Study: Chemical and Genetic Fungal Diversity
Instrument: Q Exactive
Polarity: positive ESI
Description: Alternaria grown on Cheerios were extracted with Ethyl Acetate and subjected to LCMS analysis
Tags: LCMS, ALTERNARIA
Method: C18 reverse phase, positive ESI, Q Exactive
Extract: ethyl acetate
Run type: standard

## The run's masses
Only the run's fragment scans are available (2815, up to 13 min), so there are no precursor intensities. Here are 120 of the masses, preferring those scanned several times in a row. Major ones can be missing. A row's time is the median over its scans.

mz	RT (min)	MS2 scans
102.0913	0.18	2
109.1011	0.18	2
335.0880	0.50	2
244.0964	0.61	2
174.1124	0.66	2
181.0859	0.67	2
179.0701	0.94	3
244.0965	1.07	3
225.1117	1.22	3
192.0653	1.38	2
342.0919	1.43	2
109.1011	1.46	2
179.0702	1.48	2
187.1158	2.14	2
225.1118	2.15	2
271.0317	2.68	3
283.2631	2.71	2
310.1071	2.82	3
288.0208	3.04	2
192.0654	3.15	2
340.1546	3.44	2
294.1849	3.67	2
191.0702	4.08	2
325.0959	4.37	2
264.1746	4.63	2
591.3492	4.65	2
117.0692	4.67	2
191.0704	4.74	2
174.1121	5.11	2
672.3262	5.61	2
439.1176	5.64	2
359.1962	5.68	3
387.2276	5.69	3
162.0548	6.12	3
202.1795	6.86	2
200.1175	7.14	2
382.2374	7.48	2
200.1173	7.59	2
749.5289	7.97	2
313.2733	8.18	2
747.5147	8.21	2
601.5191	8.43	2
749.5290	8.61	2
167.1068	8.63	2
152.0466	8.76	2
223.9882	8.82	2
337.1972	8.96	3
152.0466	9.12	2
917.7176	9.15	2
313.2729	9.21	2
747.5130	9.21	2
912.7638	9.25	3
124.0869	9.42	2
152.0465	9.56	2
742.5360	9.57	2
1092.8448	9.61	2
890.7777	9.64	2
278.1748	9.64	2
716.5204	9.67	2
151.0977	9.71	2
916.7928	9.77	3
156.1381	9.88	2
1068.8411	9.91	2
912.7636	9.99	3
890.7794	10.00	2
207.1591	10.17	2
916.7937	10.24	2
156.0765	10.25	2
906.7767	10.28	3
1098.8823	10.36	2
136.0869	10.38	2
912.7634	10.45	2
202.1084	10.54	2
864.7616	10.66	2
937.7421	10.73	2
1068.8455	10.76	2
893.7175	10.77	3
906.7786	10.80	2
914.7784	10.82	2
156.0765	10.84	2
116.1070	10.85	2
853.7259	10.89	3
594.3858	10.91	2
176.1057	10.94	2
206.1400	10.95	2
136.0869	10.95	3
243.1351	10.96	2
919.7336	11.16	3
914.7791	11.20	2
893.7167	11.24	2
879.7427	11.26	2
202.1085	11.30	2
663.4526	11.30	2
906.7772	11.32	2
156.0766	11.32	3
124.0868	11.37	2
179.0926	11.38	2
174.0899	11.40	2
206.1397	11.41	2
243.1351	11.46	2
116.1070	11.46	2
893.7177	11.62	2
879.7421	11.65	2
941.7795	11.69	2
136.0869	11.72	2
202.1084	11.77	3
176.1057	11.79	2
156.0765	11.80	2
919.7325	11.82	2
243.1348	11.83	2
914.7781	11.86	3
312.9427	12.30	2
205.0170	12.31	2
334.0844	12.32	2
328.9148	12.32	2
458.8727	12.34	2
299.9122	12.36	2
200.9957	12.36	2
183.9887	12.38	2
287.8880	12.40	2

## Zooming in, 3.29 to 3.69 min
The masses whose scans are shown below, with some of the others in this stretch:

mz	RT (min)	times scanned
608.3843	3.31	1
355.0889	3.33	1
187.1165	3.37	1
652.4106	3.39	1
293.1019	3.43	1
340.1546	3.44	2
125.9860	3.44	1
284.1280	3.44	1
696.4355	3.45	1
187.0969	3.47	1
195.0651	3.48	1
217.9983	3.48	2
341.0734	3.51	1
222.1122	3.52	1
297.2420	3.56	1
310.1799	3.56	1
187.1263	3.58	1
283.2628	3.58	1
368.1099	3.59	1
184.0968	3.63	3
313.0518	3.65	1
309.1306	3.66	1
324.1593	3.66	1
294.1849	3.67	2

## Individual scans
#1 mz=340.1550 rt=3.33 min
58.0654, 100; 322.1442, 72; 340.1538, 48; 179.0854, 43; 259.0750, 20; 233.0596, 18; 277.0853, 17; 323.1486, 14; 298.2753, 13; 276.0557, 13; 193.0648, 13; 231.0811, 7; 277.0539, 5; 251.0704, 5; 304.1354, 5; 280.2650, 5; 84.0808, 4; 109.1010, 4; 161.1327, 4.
The ion is C20H22NO4+. Estimated probability 0.97.
Peaks: 58.0654: C3H8N+ | 84.0808: C5H10N+ | 109.1010: C8H13+ | 161.1327: C12H17+ loss of C8H5NO4 | 179.0854: C14H11+ loss of C6H11NO4 | 193.0648: C14H9O+ loss of C6H13NO3 | 231.0811: C17H11O+ | 251.0704: C16H11O3+ loss of C4H11NO | 259.0750: C18H11O2+ | 277.0853: C18H13O3+ | 322.1442: C20H20NO3+ loss of H2O | 340.1538: precursor

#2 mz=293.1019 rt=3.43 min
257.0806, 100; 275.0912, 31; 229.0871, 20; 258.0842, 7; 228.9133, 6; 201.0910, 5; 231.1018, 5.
Putatively Altenuene (C15H16O6, [M+H]+): COc1cc(O)c2c(c1)C1=CC(O)C(O)CC1(C)OC2=O Stereochemistry is not determined. Compound class: Organoheterocyclic compounds > Benzopyrans.
Peaks: 201.0910: C13H13O2+ loss of C2H4O4 | 231.1018: C14H15O3+ loss of CH2O3 | 257.0806: C15H13O4+ loss of 2 H2O | 275.0912: C15H15O5+ loss of H2O

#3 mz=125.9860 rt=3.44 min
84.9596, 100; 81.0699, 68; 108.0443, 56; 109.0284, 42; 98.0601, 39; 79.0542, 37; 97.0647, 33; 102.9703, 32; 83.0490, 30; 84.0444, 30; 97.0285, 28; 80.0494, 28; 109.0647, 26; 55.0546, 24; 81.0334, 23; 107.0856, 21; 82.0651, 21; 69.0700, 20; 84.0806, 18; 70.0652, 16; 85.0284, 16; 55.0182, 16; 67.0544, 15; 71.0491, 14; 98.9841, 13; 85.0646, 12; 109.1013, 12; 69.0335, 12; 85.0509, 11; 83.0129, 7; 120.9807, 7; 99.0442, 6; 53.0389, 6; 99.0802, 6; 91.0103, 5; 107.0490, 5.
Formula: undetermined. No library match.

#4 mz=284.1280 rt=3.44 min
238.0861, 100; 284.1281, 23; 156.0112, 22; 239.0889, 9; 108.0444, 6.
Ion C17H18NO3+, likely [M+H]+ of C17H17NO3; structure open. Estimated probability 0.76.
Peaks: 108.0444: C6H6NO+ loss of C11H12O2 | 238.0861: C15H12NO2+ loss of C2H6O | 284.1281: precursor

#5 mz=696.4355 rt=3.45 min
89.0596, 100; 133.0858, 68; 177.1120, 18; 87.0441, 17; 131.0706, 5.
Likely HO-PEG15-OH, OCCOCCOCCOCCOCCOCCOCCOCCOCCOCCOCCOCCOCCOCCOCCO (C30H62O16, [M+NH4]+). Estimated probability 0.89. Class: Organooxygen compounds.
Candidates for C30H62O16 [M+NH4]+, with the chance of each: HO-PEG15-OH, OCCOCCOCCOCCOCCOCCOCCOCCOCCOCCOCCOCCOCCOCCOCCO (89%) | none of these (11%)
Peaks: 87.0441: C4H7O2+ | 89.0596: C4H9O2+ (piece *CCOCCO) | 131.0706: C6H11O3+ | 133.0858: C6H13O3+ (piece *CCOCCOCCO) | 177.1120: C8H17O4+ (piece *CCOCCOCCOCCO)

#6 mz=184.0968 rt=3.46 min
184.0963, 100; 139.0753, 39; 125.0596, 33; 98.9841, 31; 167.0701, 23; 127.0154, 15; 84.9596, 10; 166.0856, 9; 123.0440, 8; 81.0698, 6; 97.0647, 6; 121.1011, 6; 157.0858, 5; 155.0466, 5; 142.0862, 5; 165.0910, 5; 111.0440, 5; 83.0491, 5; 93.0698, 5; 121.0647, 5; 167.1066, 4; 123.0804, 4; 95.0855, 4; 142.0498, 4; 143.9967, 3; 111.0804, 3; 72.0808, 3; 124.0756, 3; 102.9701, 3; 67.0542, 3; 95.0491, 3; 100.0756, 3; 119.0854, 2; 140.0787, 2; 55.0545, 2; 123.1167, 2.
Ion C9H14NO3+, likely [M+H]+ of C9H13NO3; structure open. Estimated probability 0.90.
Candidates for C9H13NO3 [M+H]+, with the chance of each: 3-Aipta, CC(=O)C1=C(O)C(C(C)C)NC1=O (19%) | none of these (81%)
Peaks: 55.0545: C4H7+ loss of C5H7NO3 | 67.0542: C5H7+ loss of C4H7NO3 | 72.0808: C4H10N+ loss of C5H4O3 | 81.0698: C6H9+ loss of C3H5NO3 | 83.0491: C5H7O+ loss of C4H7NO2 | 93.0698: C7H9+ loss of C2H5NO3 | 95.0491: C6H7O+ loss of C3H7NO2 | 95.0855: C7H11+ loss of C2H3NO3 | 97.0647: C6H9O+ loss of C3H5NO2 | 100.0756: C5H10NO+ loss of C4H4O2 | 111.0440: C6H7O2+ loss of C3H7NO | 111.0804: C7H11O+ loss of C2H3NO2 | 121.0647: C8H9O+ loss of CH5NO2 | 123.0440: C7H7O2+ loss of C2H7NO | 123.0804: C8H11O+ loss of CH3NO2 | 124.0756: C7H10NO+ loss of C2H4O2 | 125.0596: C7H9O2+ loss of C2H5NO | 139.0753: C8H11O2+ loss of CH3NO | 142.0498: C6H8NO3+ loss of C3H6 | 142.0862: C7H12NO2+ loss of C2H2O | 157.0858: C8H13O3+ loss of HCN | 166.0856: C9H12NO2+ loss of H2O | 167.0701: C9H11O3+ loss of NH3 | 184.0963: precursor

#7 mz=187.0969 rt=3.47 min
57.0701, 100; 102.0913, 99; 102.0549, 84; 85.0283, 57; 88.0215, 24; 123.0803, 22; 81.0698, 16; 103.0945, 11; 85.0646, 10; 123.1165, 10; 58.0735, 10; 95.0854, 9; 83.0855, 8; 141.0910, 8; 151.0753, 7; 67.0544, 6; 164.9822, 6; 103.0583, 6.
Tentative composition C9H15O4+.

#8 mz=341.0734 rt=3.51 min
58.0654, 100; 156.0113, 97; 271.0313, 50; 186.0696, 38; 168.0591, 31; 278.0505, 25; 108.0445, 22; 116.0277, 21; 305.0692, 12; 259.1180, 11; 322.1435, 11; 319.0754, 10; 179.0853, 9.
Ion C13H17N4O3S2+, likely [M+H]+ of C13H16N4O3S2; structure open. Estimated probability 0.95. Class: Benzene and substituted derivatives.
Peaks: 58.0654: C3H8N+ | 108.0445: C6H6NO+ | 116.0277: C3H6N3S+ | 156.0113: C6H6NO2S+ loss of C7H11N3OS | 168.0591: C7H10N3S+ loss of C6H7NO3S | 186.0696: C7H12N3OS+ loss of C6H5NO2S | 259.1180: C13H15N4O2+ loss of H2OS2 | 271.0313: C9H11N4O2S2+ loss of C4H6O | 278.0505: C8H14N4O3S2+• | 305.0692: C13H13N4O3S+

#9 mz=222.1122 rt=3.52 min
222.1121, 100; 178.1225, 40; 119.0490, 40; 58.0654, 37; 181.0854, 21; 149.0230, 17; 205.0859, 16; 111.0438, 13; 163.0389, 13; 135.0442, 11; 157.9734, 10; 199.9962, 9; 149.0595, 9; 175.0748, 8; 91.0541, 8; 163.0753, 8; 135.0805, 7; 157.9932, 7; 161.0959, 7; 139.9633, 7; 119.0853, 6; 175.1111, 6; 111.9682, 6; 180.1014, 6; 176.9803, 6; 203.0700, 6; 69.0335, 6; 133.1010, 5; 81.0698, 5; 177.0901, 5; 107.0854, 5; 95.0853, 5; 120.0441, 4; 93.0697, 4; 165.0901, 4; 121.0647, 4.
The ion is C12H16NO3+. Estimated probability 1.00.
Peaks: 69.0335: C4H5O+ loss of C8H11NO2 | 81.0698: C6H9+ loss of C6H7NO3 | 91.0541: C7H7+ loss of C5H9NO3 | 93.0697: C7H9+ loss of C5H7NO3 | 95.0853: C7H11+ loss of C5H5NO3 | 107.0854: C8H11+ loss of C4H5NO3 | 111.0438: C6H7O2+ loss of C6H9NO | 119.0490: C8H7O+ loss of C4H9NO2 | 119.0853: C9H11+ loss of C3H5NO3 | 121.0647: C8H9O+ loss of C4H7NO2 | 133.1010: C10H13+ loss of C2H3NO3 | 135.0442: C8H7O2+ loss of C4H9NO | 135.0805: C9H11O+ loss of C3H5NO2 | 149.0230: C8H5O3+ loss of C4H11N | 149.0595: C9H9O2+ loss of C3H7NO | 161.0959: C11H13O+ loss of CH3NO2 | 163.0389: C9H7O3+ loss of C3H9N | 163.0753: C10H11O2+ loss of C2H5NO | 165.0901: C10H13O2+ loss of C2H3NO | 175.0748: C11H11O2+ loss of CH5NO | 177.0901: C11H13O2+ loss of CH3NO | 178.1225: C11H16NO+ loss of CO2 | 180.1014: C10H14NO2+ loss of C2H2O | 181.0854: C10H13O3+ loss of C2H3N | 205.0859: C12H13O3+ loss of NH3 | 222.1121: precursor

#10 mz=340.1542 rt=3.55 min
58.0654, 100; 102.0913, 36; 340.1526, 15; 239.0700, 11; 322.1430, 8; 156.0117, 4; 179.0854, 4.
Ion C20H22NO4+, likely [M+H]+ of C20H21NO4; structure open. Estimated probability 0.89.
Candidates for C20H21NO4 [M+H]+, with the chance of each: CN(C)CC(O)COc1ccc2c(=O)cc(-c3ccccc3)oc2c1 (45%) | none of these (55%)
Peaks: 58.0654: C3H8N+ | 102.0913: C5H12NO+ | 179.0854: C14H11+ loss of C6H11NO4 | 239.0700: C15H11O3+ loss of C5H11NO | 322.1430: C20H20NO3+ loss of H2O | 340.1526: precursor

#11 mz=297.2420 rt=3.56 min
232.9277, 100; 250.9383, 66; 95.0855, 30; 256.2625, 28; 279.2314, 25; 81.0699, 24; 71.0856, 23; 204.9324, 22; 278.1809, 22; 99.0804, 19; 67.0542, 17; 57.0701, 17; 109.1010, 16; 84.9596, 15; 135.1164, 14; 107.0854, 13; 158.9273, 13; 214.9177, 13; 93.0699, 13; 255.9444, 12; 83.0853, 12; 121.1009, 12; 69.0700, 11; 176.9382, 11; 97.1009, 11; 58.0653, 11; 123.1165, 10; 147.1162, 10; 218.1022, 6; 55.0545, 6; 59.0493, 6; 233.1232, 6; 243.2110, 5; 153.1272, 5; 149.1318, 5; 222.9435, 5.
The ion is C18H33O3+. Much of the strong signal is not assigned to this ion.

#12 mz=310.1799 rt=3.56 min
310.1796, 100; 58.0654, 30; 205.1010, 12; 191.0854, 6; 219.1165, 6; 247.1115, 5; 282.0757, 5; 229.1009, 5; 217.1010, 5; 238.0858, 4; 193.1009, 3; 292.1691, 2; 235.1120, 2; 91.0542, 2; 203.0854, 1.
The ion is C20H24NO2+. Estimated probability 1.00.
Peaks: 58.0654: C3H8N+ | 91.0542: C7H7+ | 191.0854: C15H11+ loss of C5H13NO2 | 193.1009: C15H13+ loss of C5H11NO2 | 205.1010: C16H13+ loss of C4H11NO2 | 217.1010: C17H13+ | 219.1165: C17H15+ loss of C3H9NO2 | 229.1009: C18H13+ | 235.1120: C17H15O+ loss of C3H9NO | 238.0858: C15H12NO2+ loss of C5H12 | 247.1115: C18H15O+ | 292.1691: C20H22NO+ loss of H2O | 310.1796: precursor

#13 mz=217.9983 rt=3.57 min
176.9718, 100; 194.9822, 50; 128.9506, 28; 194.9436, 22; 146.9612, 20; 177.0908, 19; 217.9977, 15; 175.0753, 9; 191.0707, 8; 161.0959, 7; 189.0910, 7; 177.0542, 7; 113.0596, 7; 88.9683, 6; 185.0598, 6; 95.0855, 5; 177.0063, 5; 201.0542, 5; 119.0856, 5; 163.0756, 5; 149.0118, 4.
Reads as iron adduct ion (FeC5H10N2O4+). Estimated probability 0.85.

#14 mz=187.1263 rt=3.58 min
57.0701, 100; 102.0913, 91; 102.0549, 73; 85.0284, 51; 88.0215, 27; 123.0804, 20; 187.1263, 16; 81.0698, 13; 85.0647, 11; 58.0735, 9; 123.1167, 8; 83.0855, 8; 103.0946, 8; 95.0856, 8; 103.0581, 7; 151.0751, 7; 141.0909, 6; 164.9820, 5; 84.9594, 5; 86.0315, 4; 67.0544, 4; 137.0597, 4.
Tentative composition C9H19N2S+. The call may need more than this one scan. Much of the strong signal is not assigned to this ion.

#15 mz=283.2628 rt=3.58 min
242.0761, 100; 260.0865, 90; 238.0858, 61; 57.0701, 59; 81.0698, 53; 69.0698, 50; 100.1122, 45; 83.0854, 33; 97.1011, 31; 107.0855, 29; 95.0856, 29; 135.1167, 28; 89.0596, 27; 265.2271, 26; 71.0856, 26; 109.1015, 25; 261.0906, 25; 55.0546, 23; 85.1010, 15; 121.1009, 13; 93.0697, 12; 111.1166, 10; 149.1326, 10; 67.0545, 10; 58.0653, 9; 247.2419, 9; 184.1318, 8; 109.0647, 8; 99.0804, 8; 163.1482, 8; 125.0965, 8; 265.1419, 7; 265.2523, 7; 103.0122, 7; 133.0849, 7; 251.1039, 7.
The ion is C18H35O2+. Estimated probability 1.00.
Peaks: 55.0546: C4H7+ | 57.0701: C4H9+ | 67.0545: C5H7+ | 69.0698: C5H9+ | 71.0856: C5H11+ | 81.0698: C6H9+ | 83.0854: C6H11+ | 85.1010: C6H13+ loss of C12H22O2 | 93.0697: C7H9+ | 95.0856: C7H11+ loss of C11H24O2 | 97.1011: C7H13+ loss of C11H22O2 | 99.0804: C6H11O+ loss of C12H24O | 107.0855: C8H11+ | 109.0647: C7H9O+ | 109.1015: C8H13+ loss of C10H22O2 | 111.1166: C8H15+ loss of C10H20O2 | 121.1009: C9H13+ | 125.0965: C8H13O+ loss of C10H22O | 135.1167: C10H15+ | 149.1326: C11H17+ | 247.2419: C18H31+ loss of 2 H2O | 265.2523: C18H33O+ loss of H2O

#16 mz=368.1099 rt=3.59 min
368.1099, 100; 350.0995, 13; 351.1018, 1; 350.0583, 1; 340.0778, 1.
Ion C18H19NNaO6+, likely [M+Na]+ of C18H19NO6; structure open. Another ion of the same compound would help confirm this. Estimated probability 0.86.
Peaks: 340.0778: C16H15NNaO6+ loss of C2H4 | 350.0995: C18H17NNaO5+ loss of H2O | 368.1099: precursor

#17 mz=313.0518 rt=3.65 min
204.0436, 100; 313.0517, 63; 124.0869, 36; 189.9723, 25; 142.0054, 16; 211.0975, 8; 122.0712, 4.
The ion is C12H14ClN4O2S+.

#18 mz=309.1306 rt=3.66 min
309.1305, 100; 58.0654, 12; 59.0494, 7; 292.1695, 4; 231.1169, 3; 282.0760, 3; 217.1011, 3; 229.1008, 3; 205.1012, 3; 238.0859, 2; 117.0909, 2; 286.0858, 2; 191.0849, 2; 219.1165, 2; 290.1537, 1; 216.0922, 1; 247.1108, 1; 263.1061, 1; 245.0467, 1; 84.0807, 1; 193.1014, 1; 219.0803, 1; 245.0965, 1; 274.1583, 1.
Tentative composition C14H22NaO6+. Another ion of the same compound would help confirm this.

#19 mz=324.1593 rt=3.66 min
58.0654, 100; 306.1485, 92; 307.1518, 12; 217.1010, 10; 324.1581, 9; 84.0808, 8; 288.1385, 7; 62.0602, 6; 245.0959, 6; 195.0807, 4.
Ion C20H22NO3+, likely [M+H]+ of C20H21NO3; structure open. Estimated probability 0.87.
Peaks: 58.0654: C3H8N+ | 62.0602: C2H8NO+ | 84.0808: C5H10N+ | 195.0807: C14H11O+ loss of C6H11NO2 | 217.1010: C17H13+ loss of C3H9NO3 | 245.0959: C18H13O+ | 288.1385: C20H18NO+ loss of 2 H2O | 306.1485: C20H20NO2+ loss of H2O | 324.1581: precursor

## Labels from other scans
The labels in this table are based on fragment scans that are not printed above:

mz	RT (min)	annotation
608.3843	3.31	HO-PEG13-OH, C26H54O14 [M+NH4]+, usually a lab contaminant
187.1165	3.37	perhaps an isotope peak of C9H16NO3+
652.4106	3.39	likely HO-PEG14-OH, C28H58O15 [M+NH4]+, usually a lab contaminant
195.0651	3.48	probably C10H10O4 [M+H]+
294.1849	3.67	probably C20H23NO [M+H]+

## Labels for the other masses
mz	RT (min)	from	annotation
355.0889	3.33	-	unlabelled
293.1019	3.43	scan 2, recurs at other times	putatively Altenuene, C15H16O6 [M+H]+ (perhaps background, or a peak's tail)
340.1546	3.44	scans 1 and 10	probably C20H21NO4 [M+H]+
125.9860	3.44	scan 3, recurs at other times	unlabelled (perhaps background, or a peak's tail)
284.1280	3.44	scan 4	probably C17H17NO3 [M+H]+
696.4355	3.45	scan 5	likely HO-PEG15-OH, C30H62O16 [M+NH4]+, usually a lab contaminant
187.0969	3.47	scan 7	tentatively C9H15O4+
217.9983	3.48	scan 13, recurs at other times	probably an iron adduct ion (perhaps background, or a peak's tail)
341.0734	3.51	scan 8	probably C13H16N4O3S2 [M+H]+
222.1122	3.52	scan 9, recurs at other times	C12H16NO3+ (perhaps background, or a peak's tail)
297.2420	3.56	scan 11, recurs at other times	probably C18H33O3+ (the spectrum may be mixed) (perhaps background, or a peak's tail)
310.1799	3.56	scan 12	C20H24NO2+
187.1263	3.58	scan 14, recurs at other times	tentatively C9H19N2S+ (the spectrum may be mixed) (perhaps background, or a peak's tail)
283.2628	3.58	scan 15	C18H35O2+
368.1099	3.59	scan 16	probably C18H19NO6 [M+Na]+
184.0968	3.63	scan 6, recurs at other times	probably C9H13NO3 [M+H]+ (perhaps background, or a peak's tail)
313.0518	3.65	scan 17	probably C12H14ClN4O2S+
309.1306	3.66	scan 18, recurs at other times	tentatively C14H22NaO6+ (perhaps background, or a peak's tail)
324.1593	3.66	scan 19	probably C20H21NO3 [M+H]+